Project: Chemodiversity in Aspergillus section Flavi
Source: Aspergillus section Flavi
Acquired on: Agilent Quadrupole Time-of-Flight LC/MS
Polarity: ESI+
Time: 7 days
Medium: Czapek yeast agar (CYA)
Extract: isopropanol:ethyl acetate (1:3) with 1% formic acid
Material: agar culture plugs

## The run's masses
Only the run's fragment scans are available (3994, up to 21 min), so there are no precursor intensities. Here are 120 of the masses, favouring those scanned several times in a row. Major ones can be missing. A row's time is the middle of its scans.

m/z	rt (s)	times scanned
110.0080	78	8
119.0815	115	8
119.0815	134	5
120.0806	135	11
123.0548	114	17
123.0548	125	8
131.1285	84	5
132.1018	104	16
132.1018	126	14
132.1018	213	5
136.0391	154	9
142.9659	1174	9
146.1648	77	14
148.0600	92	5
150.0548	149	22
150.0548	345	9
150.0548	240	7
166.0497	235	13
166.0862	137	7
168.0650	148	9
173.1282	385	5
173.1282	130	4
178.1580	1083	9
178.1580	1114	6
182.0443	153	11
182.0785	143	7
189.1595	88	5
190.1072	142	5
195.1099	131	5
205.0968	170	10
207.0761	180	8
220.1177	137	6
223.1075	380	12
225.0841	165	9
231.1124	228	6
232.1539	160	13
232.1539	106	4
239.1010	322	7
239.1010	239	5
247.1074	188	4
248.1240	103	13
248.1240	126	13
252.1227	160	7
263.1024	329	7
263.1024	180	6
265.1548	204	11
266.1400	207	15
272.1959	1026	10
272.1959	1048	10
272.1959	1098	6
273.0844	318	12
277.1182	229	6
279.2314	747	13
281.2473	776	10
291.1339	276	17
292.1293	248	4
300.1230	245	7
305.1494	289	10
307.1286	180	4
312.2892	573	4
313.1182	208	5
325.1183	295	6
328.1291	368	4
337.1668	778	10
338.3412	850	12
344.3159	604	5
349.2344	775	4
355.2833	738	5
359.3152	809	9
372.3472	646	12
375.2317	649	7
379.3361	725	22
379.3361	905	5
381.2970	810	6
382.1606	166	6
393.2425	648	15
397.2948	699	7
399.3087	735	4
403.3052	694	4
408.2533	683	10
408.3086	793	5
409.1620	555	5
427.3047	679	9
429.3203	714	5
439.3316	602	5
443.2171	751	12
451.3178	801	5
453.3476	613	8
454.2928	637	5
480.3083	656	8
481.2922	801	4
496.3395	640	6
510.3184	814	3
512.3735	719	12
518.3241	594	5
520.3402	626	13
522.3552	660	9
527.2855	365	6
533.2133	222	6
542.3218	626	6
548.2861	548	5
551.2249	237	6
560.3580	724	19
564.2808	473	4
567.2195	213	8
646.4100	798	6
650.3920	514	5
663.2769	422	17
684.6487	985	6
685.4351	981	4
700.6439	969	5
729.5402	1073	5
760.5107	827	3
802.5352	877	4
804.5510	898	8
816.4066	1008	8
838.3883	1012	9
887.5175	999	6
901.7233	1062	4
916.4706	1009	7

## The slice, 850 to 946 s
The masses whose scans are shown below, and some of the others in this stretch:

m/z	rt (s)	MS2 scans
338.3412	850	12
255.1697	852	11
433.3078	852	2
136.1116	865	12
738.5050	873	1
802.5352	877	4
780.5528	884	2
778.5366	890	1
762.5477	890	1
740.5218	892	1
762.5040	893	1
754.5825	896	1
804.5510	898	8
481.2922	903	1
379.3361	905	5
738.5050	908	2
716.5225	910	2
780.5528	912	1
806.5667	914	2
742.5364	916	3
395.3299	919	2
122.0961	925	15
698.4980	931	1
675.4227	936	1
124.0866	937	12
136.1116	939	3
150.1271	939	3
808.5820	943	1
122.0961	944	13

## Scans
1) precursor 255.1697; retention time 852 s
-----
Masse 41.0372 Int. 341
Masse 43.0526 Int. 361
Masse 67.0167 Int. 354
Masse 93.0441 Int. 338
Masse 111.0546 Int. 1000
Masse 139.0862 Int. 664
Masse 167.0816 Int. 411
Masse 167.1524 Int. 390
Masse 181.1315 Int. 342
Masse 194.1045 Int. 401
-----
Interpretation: Likely formula C13H22N2O3 ([M+H]+, ion C13H23N2O3+). A better scan would help confirm this.
Fragment ions:
194.1045 = C10H14N2O2+•
167.0816 = C8H11N2O2+
139.0862 = C7H11N2O+
111.0546 = C5H7N2O+
93.0441 = C5H5N2+
67.0167 = C4H3O+

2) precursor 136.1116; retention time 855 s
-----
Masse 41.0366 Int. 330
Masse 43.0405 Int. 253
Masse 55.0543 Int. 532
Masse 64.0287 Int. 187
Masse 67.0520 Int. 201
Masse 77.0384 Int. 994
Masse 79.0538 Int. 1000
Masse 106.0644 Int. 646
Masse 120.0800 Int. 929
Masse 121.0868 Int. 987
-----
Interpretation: Ion formula C9H14N+; adduct and structure open.
Fragment ions:
120.0800 = C8H10N+
106.0644 = C7H8N+
79.0538 = C6H7+
77.0384 = C6H5+
55.0543 = C4H7+

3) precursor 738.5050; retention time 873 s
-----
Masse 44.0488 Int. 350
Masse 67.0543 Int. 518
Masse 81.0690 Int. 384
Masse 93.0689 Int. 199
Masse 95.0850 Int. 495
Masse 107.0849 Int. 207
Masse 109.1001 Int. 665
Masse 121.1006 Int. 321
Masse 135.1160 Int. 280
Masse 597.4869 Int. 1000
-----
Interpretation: Lipid: PE 36:5 (C41H72NO8P, [M+H]+). Sum composition; the individual chains are not resolved.
Fragment ions:
597.4869 = C39H65O4+
135.1160 = C10H15+
121.1006 = C9H13+
109.1001 = C8H13+
107.0849 = C8H11+
95.0850 = C7H11+
93.0689 = C7H9+
81.0690 = C6H9+
67.0543 = C5H7+
44.0488 = C2H6N+

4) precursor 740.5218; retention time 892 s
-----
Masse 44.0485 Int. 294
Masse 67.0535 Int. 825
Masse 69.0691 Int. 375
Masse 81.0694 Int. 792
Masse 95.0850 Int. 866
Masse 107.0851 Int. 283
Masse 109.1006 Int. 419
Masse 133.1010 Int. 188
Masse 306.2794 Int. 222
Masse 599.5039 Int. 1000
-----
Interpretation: Fragments are those of a phosphatidylethanolamine. Mass fits PE 36:4, C41H74NO8P, as [M+H]+. Only the total of carbons and double bonds is known.
Fragment ions:
599.5039 = C39H67O4+
306.2794 = C20H36NO+
133.1010 = C10H13+
109.1006 = C8H13+
107.0851 = C8H11+
95.0850 = C7H11+
81.0694 = C6H9+
69.0691 = C5H9+
67.0535 = C5H7+
44.0485 = C2H6N+

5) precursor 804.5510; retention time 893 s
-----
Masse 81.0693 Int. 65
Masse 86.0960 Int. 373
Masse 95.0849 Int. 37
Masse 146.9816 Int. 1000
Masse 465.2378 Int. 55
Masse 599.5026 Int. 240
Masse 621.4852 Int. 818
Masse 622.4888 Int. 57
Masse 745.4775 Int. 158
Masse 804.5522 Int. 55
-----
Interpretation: Likely formula C44H80NO8P ([M+Na]+, ion C44H80NNaO8P+).
Fragment ions:
804.5522 = C44H80NNaO8P+ (precursor)
745.4775 = C41H71NaO8P+
146.9816 = C2H5NaO4P+
86.0960 = C5H12N+
81.0693 = C6H9+

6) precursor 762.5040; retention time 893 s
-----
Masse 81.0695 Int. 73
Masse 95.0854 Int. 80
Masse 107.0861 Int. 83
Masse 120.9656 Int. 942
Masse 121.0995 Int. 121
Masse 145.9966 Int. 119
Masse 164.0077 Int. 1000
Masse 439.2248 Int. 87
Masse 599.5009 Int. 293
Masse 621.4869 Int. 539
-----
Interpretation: Elutes with scan 4, and the two masses fit one molecule, C41H74NO8P, as [M+H]+ there and [M+Na]+ here. That would make the ion C41H74NNaO8P+.
Fragment ions:
439.2248 = C23H36O6P+
164.0077 = C2H8NNaO4P+
145.9966 = C2H6NNaO3P+
107.0861 = C8H11+
95.0854 = C7H11+
81.0695 = C6H9+

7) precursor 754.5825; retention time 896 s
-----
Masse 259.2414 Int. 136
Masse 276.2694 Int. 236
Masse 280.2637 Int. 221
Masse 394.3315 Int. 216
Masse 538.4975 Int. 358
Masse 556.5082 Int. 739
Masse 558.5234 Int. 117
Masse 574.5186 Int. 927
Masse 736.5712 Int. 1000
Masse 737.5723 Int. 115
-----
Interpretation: Lipid HexCer 37:3;O3 (C43H79NO9, [M+H]+); chains and positions are not fixed.
Fragment ions:
736.5712 = C43H78NO8+
574.5186 = C37H68NO3+
558.5234 = C37H68NO2+
556.5082 = C37H66NO2+
394.3315 = C24H44NO3+
280.2637 = C18H34NO+
276.2694 = C19H34N+
259.2414 = C19H31+

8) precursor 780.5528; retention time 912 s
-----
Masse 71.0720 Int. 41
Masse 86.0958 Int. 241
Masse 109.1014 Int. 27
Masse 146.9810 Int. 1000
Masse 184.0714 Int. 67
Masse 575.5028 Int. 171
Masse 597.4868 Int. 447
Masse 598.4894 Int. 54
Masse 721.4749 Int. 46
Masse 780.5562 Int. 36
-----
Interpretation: Likely formula C42H80NO8P ([M+Na]+, ion C42H80NNaO8P+).
Fragment ions:
780.5562 = C42H80NNaO8P+ (precursor)
721.4749 = C39H71NaO8P+
146.9810 = C2H5NaO4P+
86.0958 = C5H12N+

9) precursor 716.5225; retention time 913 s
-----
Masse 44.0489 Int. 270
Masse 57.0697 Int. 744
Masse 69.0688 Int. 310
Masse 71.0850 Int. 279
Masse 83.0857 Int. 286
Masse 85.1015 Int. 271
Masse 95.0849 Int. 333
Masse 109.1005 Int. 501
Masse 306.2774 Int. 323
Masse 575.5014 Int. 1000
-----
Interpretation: Fragments are those of a phosphatidylethanolamine. Mass fits PE 34:2, C39H74NO8P, as [M+H]+. Sum composition; the individual chains are not resolved.
Fragment ions:
575.5014 = C37H67O4+
306.2774 = C20H36NO+
109.1005 = C8H13+
95.0849 = C7H11+
85.1015 = C6H13+
83.0857 = C6H11+
71.0850 = C5H11+
69.0688 = C5H9+
57.0697 = C4H9+
44.0489 = C2H6N+

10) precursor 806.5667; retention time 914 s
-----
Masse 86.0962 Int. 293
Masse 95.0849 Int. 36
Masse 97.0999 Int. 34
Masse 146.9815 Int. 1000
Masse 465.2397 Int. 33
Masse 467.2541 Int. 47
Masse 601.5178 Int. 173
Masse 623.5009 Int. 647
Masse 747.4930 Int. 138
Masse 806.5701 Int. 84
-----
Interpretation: Likely formula C44H82NO8P ([M+Na]+, ion C44H82NNaO8P+).
Fragment ions:
806.5701 = C44H82NNaO8P+ (precursor)
747.4930 = C41H73NaO8P+
146.9815 = C2H5NaO4P+
86.0962 = C5H12N+

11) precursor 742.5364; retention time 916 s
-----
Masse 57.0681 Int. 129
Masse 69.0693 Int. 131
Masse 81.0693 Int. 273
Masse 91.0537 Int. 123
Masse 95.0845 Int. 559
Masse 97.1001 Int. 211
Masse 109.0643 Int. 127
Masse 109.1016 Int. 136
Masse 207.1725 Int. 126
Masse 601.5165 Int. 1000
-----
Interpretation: Ion formula C41H77NO8P+; adduct and structure open. A better scan would help confirm this.
Fragment ions:
601.5165 = C39H69O4+
109.1016 = C8H13+
109.0643 = C7H9O+
97.1001 = C7H13+
95.0845 = C7H11+
91.0537 = C7H7+
81.0693 = C6H9+
69.0693 = C5H9+

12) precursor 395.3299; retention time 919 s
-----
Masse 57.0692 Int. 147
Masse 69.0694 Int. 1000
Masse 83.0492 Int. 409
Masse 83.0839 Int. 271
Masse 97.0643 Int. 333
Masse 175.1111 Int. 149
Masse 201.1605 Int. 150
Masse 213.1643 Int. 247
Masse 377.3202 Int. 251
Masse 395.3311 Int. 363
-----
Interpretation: Tentative composition C28H43O+.
Fragment ions:
395.3311 = C28H43O+ (precursor)
377.3202 = C28H41+
213.1643 = C16H21+
175.1111 = C12H15O+
97.0643 = C6H9O+
83.0492 = C5H7O+
69.0694 = C5H9+
57.0692 = C4H9+

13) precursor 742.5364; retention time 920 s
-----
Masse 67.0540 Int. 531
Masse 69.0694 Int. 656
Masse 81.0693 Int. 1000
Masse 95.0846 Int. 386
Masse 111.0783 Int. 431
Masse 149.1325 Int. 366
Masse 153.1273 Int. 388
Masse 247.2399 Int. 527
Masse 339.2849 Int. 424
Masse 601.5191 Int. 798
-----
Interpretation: Ion formula C41H77NO8P+; adduct and structure open.
Fragment ions:
601.5191 = C39H69O4+
153.1273 = C10H17O+
149.1325 = C11H17+
95.0846 = C7H11+
81.0693 = C6H9+
69.0694 = C5H9+
67.0540 = C5H7+

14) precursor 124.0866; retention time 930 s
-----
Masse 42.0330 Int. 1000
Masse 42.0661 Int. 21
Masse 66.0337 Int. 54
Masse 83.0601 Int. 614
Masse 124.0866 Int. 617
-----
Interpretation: Ion formula C6H10N3+; adduct and structure open.
Fragment ions:
124.0866 = C6H10N3+ (precursor)
83.0601 = C4H7N2+
66.0337 = C4H4N+
42.0330 = C2H4N+

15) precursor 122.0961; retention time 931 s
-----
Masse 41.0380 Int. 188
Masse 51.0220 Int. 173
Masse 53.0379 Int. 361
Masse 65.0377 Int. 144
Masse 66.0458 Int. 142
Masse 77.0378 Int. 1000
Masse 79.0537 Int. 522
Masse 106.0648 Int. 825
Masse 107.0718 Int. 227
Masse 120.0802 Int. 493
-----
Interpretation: Likely formula C8H11N ([M+H]+, ion C8H12N+). Class: Pyridines and derivatives.
Candidates for C8H11N [M+H]+, with the chance of each:
2,4,6-Trimethylpyridine, Cc1cc(C)nc(C)c1 (28%)
2,3,6-trimethylpyridine, Cc1ccc(C)c(C)n1 (6%)
2,3,5-Trimethylpyridine, Cc1cnc(C)c(C)c1 (4%)
not listed (62%)
Fragment ions:
107.0718 = C7H9N+•
106.0648 = C7H8N+
79.0537 = C6H7+
77.0378 = C6H5+
65.0377 = C5H5+
53.0379 = C4H5+
51.0220 = C4H3+
41.0380 = C3H5+

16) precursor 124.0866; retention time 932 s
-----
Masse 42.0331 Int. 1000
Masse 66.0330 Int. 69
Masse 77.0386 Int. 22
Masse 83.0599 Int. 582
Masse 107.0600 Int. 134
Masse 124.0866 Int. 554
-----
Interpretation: Ion formula C6H10N3+; adduct and structure open.
Fragment ions:
124.0866 = C6H10N3+ (precursor)
107.0600 = C6H7N2+
83.0599 = C4H7N2+
66.0330 = C4H4N+
42.0331 = C2H4N+

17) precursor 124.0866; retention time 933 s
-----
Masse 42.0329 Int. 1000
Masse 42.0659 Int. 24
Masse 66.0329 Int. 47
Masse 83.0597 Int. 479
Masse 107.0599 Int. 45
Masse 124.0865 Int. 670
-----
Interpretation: Ion formula C6H10N3+; adduct and structure open.
Fragment ions:
124.0865 = C6H10N3+ (precursor)
107.0599 = C6H7N2+
83.0597 = C4H7N2+
66.0329 = C4H4N+
42.0329 = C2H4N+

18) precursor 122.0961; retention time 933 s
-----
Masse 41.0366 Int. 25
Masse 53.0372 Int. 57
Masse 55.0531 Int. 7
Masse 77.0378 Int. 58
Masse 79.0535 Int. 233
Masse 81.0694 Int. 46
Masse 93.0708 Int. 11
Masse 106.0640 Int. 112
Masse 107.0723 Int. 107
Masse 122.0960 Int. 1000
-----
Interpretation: Ion formula C8H12N+; adduct and structure open.
Fragment ions:
122.0960 = C8H12N+ (precursor)
107.0723 = C7H9N+•
106.0640 = C7H8N+
81.0694 = C6H9+
79.0535 = C6H7+
77.0378 = C6H5+

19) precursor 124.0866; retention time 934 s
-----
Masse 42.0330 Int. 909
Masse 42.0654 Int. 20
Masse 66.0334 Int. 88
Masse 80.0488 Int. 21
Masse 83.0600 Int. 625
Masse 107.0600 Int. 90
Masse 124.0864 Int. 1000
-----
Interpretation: Ion formula C6H10N3+; adduct and structure open.
Fragment ions:
124.0864 = C6H10N3+ (precursor)
107.0600 = C6H7N2+
83.0600 = C4H7N2+
66.0334 = C4H4N+
42.0330 = C2H4N+

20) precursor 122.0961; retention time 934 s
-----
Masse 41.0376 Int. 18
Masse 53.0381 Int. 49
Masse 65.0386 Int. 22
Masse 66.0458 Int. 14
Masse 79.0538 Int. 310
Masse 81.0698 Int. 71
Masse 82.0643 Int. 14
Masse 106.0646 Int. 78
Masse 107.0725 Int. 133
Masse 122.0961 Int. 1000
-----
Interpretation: Ion formula C8H12N+; adduct and structure open.
Fragment ions:
122.0961 = C8H12N+ (precursor)
107.0725 = C7H9N+•
106.0646 = C7H8N+
82.0643 = C5H8N+
81.0698 = C6H9+
79.0538 = C6H7+
65.0386 = C5H5+
53.0381 = C4H5+
41.0376 = C3H5+

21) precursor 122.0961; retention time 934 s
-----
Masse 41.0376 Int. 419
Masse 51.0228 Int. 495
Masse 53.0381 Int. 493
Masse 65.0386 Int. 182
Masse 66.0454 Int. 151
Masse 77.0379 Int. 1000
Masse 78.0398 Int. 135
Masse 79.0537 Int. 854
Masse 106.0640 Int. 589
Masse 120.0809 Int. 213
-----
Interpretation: Ion formula C8H12N+; adduct and structure open.
Fragment ions:
106.0640 = C7H8N+
79.0537 = C6H7+
77.0379 = C6H5+
65.0386 = C5H5+
53.0381 = C4H5+
51.0228 = C4H3+
41.0376 = C3H5+

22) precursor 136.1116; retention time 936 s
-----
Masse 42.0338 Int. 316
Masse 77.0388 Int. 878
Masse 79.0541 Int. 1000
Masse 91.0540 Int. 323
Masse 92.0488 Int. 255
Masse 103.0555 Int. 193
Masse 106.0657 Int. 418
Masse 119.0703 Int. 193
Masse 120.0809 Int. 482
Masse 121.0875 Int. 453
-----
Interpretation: Ion formula C9H14N+; adduct and structure open.
Fragment ions:
121.0875 = C8H11N+•
120.0809 = C8H10N+
106.0657 = C7H8N+
92.0488 = C6H6N+
91.0540 = C7H7+
79.0541 = C6H7+
77.0388 = C6H5+
42.0338 = C2H4N+

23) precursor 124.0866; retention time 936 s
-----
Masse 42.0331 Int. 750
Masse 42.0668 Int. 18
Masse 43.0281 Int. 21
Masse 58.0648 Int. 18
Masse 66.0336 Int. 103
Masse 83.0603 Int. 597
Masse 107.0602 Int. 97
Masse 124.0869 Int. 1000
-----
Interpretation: Ion formula C6H10N3+; adduct and structure open.
Fragment ions:
124.0869 = C6H10N3+ (precursor)
107.0602 = C6H7N2+
83.0603 = C4H7N2+
66.0336 = C4H4N+
42.0331 = C2H4N+

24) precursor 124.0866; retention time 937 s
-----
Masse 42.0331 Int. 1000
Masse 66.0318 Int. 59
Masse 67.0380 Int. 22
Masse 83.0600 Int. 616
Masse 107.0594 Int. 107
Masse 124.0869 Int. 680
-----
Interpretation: Ion formula C6H10N3+; adduct and structure open.
Fragment ions:
124.0869 = C6H10N3+ (precursor)
107.0594 = C6H7N2+
83.0600 = C4H7N2+
42.0331 = C2H4N+

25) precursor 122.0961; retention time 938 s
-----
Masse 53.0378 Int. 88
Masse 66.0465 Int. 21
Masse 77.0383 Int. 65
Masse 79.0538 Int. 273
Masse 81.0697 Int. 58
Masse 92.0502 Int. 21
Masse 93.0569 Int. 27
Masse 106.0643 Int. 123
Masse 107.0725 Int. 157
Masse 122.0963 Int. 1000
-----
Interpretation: Ion formula C8H12N+; adduct and structure open.
Fragment ions:
122.0963 = C8H12N+ (precursor)
107.0725 = C7H9N+•
106.0643 = C7H8N+
92.0502 = C6H6N+
81.0697 = C6H9+
79.0538 = C6H7+
77.0383 = C6H5+
53.0378 = C4H5+

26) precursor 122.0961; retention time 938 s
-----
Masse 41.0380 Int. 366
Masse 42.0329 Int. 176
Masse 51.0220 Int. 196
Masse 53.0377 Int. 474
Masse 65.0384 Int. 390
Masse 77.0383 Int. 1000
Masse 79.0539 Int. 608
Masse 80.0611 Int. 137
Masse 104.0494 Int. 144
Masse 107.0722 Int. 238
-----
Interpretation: Ion formula C8H12N+; adduct and structure open.
Fragment ions:
107.0722 = C7H9N+•
79.0539 = C6H7+
77.0383 = C6H5+
65.0384 = C5H5+
53.0377 = C4H5+
51.0220 = C4H3+
42.0329 = C2H4N+
41.0380 = C3H5+

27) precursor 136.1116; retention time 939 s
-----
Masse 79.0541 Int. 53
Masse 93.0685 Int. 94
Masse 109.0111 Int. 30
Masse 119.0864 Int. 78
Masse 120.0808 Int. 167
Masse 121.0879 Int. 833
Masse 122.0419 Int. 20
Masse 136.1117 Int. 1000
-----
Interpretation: Ion formula C9H14N+; adduct and structure open.
Fragment ions:
136.1117 = C9H14N+ (precursor)
121.0879 = C8H11N+•
120.0808 = C8H10N+
79.0541 = C6H7+

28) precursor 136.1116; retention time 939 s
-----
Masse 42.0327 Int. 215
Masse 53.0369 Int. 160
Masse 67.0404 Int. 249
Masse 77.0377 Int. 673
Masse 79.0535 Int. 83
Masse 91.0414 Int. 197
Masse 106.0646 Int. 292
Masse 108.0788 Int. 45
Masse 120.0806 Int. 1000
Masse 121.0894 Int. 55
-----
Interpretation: Ion formula C9H14N+; adduct and structure open.
Fragment ions:
120.0806 = C8H10N+
106.0646 = C7H8N+
79.0535 = C6H7+
77.0377 = C6H5+

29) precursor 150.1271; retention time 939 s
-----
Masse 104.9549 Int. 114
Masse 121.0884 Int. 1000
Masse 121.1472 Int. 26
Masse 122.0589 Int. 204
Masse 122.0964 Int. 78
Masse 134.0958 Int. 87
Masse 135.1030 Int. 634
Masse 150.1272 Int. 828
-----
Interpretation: Ion formula C10H16N+; adduct and structure open.
Fragment ions:
150.1272 = C10H16N+ (precursor)
135.1030 = C9H13N+•
134.0958 = C9H12N+
122.0964 = C8H12N+
121.0884 = C8H11N+•

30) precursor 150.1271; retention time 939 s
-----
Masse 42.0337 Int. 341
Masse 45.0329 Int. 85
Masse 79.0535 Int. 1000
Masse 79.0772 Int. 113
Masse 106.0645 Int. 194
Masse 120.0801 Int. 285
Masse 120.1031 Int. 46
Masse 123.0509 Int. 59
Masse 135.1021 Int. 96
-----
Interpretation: Ion formula C10H16N+; adduct and structure open.
Fragment ions:
120.0801 = C8H10N+
106.0645 = C7H8N+
79.0535 = C6H7+
42.0337 = C2H4N+

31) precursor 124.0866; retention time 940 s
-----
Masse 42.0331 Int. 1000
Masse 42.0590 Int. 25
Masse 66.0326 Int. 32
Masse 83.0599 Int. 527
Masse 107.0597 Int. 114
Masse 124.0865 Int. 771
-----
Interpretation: Ion formula C6H10N3+; adduct and structure open.
Fragment ions:
124.0865 = C6H10N3+ (precursor)
107.0597 = C6H7N2+
83.0599 = C4H7N2+
42.0331 = C2H4N+

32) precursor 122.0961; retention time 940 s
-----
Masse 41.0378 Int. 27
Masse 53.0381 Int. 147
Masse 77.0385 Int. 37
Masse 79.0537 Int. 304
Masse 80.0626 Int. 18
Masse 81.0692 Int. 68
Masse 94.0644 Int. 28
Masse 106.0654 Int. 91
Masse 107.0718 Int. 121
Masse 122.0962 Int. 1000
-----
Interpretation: Likely formula C8H11N ([M+H]+, ion C8H12N+).
Candidates for C8H11N [M+H]+, with the chance of each:
2,4,6-Trimethylpyridine, Cc1cc(C)nc(C)c1 (48%)
2,3,6-trimethylpyridine, Cc1ccc(C)c(C)n1 (6%)
not listed (46%)
Fragment ions:
122.0962 = C8H12N+ (precursor)
107.0718 = C7H9N+•
106.0654 = C7H8N+
94.0644 = C6H8N+
81.0692 = C6H9+
79.0537 = C6H7+
77.0385 = C6H5+
53.0381 = C4H5+
41.0378 = C3H5+

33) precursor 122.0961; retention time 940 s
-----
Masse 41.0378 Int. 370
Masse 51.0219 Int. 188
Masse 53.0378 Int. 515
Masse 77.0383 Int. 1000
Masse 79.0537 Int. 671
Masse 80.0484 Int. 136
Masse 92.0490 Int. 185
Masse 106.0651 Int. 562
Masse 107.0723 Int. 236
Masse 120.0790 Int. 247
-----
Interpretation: Ion formula C8H12N+; adduct and structure open.
Fragment ions:
107.0723 = C7H9N+•
106.0651 = C7H8N+
92.0490 = C6H6N+
80.0484 = C5H6N+
79.0537 = C6H7+
77.0383 = C6H5+
53.0378 = C4H5+
51.0219 = C4H3+
41.0378 = C3H5+

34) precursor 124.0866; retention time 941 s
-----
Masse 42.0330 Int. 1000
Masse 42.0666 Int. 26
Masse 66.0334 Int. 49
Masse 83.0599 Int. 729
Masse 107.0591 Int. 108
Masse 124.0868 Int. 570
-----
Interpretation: Ion formula C6H10N3+; adduct and structure open.
Fragment ions:
124.0868 = C6H10N3+ (precursor)
107.0591 = C6H7N2+
83.0599 = C4H7N2+
66.0334 = C4H4N+
42.0330 = C2H4N+

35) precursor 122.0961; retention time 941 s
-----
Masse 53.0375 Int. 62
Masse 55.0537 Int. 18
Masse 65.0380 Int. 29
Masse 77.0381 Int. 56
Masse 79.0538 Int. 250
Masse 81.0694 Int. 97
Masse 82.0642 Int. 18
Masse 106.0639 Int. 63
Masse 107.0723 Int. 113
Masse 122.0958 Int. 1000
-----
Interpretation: Ion formula C8H12N+; adduct and structure open. Class: Pyridines and derivatives.
Fragment ions:
122.0958 = C8H12N+ (precursor)
107.0723 = C7H9N+•
106.0639 = C7H8N+
82.0642 = C5H8N+
81.0694 = C6H9+
79.0538 = C6H7+
77.0381 = C6H5+
65.0380 = C5H5+
55.0537 = C4H7+
53.0375 = C4H5+

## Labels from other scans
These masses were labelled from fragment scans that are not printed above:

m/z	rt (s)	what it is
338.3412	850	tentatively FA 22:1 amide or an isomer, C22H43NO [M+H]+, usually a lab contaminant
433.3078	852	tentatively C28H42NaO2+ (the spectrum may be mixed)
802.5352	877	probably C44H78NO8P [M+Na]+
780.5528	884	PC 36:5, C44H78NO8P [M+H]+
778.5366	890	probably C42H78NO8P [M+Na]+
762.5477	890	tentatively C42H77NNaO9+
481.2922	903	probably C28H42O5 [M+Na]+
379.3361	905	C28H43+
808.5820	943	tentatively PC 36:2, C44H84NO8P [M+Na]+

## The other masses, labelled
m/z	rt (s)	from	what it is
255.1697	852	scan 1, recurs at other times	probably C13H22N2O3 [M+H]+ (perhaps background, or a peak's tail)
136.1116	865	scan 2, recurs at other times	C9H14N+ (perhaps background, or a peak's tail)
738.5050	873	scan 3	PE 36:5, C41H72NO8P [M+H]+
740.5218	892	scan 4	PE 36:4, C41H74NO8P [M+H]+
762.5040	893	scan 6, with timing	probably [M+Na]+ of the molecule that gives 740.5218 (PE 36:4)
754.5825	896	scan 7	HexCer 37:3;O3, C43H79NO9 [M+H]+
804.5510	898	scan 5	probably C44H80NO8P [M+Na]+
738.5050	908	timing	probably [M+Na]+ of the molecule that gives 716.5225 (PE 34:2)
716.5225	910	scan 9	PE 34:2, C39H74NO8P [M+H]+
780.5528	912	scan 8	probably C42H80NO8P [M+Na]+
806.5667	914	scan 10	probably C44H82NO8P [M+Na]+
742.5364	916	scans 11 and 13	probably C41H77NO8P+
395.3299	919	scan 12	tentatively C28H43O+
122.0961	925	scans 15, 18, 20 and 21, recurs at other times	probably C8H11N [M+H]+ (perhaps background, or a peak's tail)
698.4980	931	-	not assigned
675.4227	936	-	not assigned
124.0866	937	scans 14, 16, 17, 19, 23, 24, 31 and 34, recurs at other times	C6H10N3+ (perhaps background, or a peak's tail)
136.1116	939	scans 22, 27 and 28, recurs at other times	C9H14N+ (perhaps background, or a peak's tail)
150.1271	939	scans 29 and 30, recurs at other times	C10H16N+ (perhaps background, or a peak's tail)
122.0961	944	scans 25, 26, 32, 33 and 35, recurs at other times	probably C8H11N [M+H]+ (perhaps background, or a peak's tail)

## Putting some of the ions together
- At 892 s, 2 masses probably come from one molecule, PE 36:4 (C41H74NO8P): 740.5218 [M+H]+ and 762.5040 [M+Na]+.
- At 910 s, 2 masses probably come from one molecule, PE 34:2 (C39H74NO8P): 716.5225 [M+H]+ and 738.5050 [M+Na]+.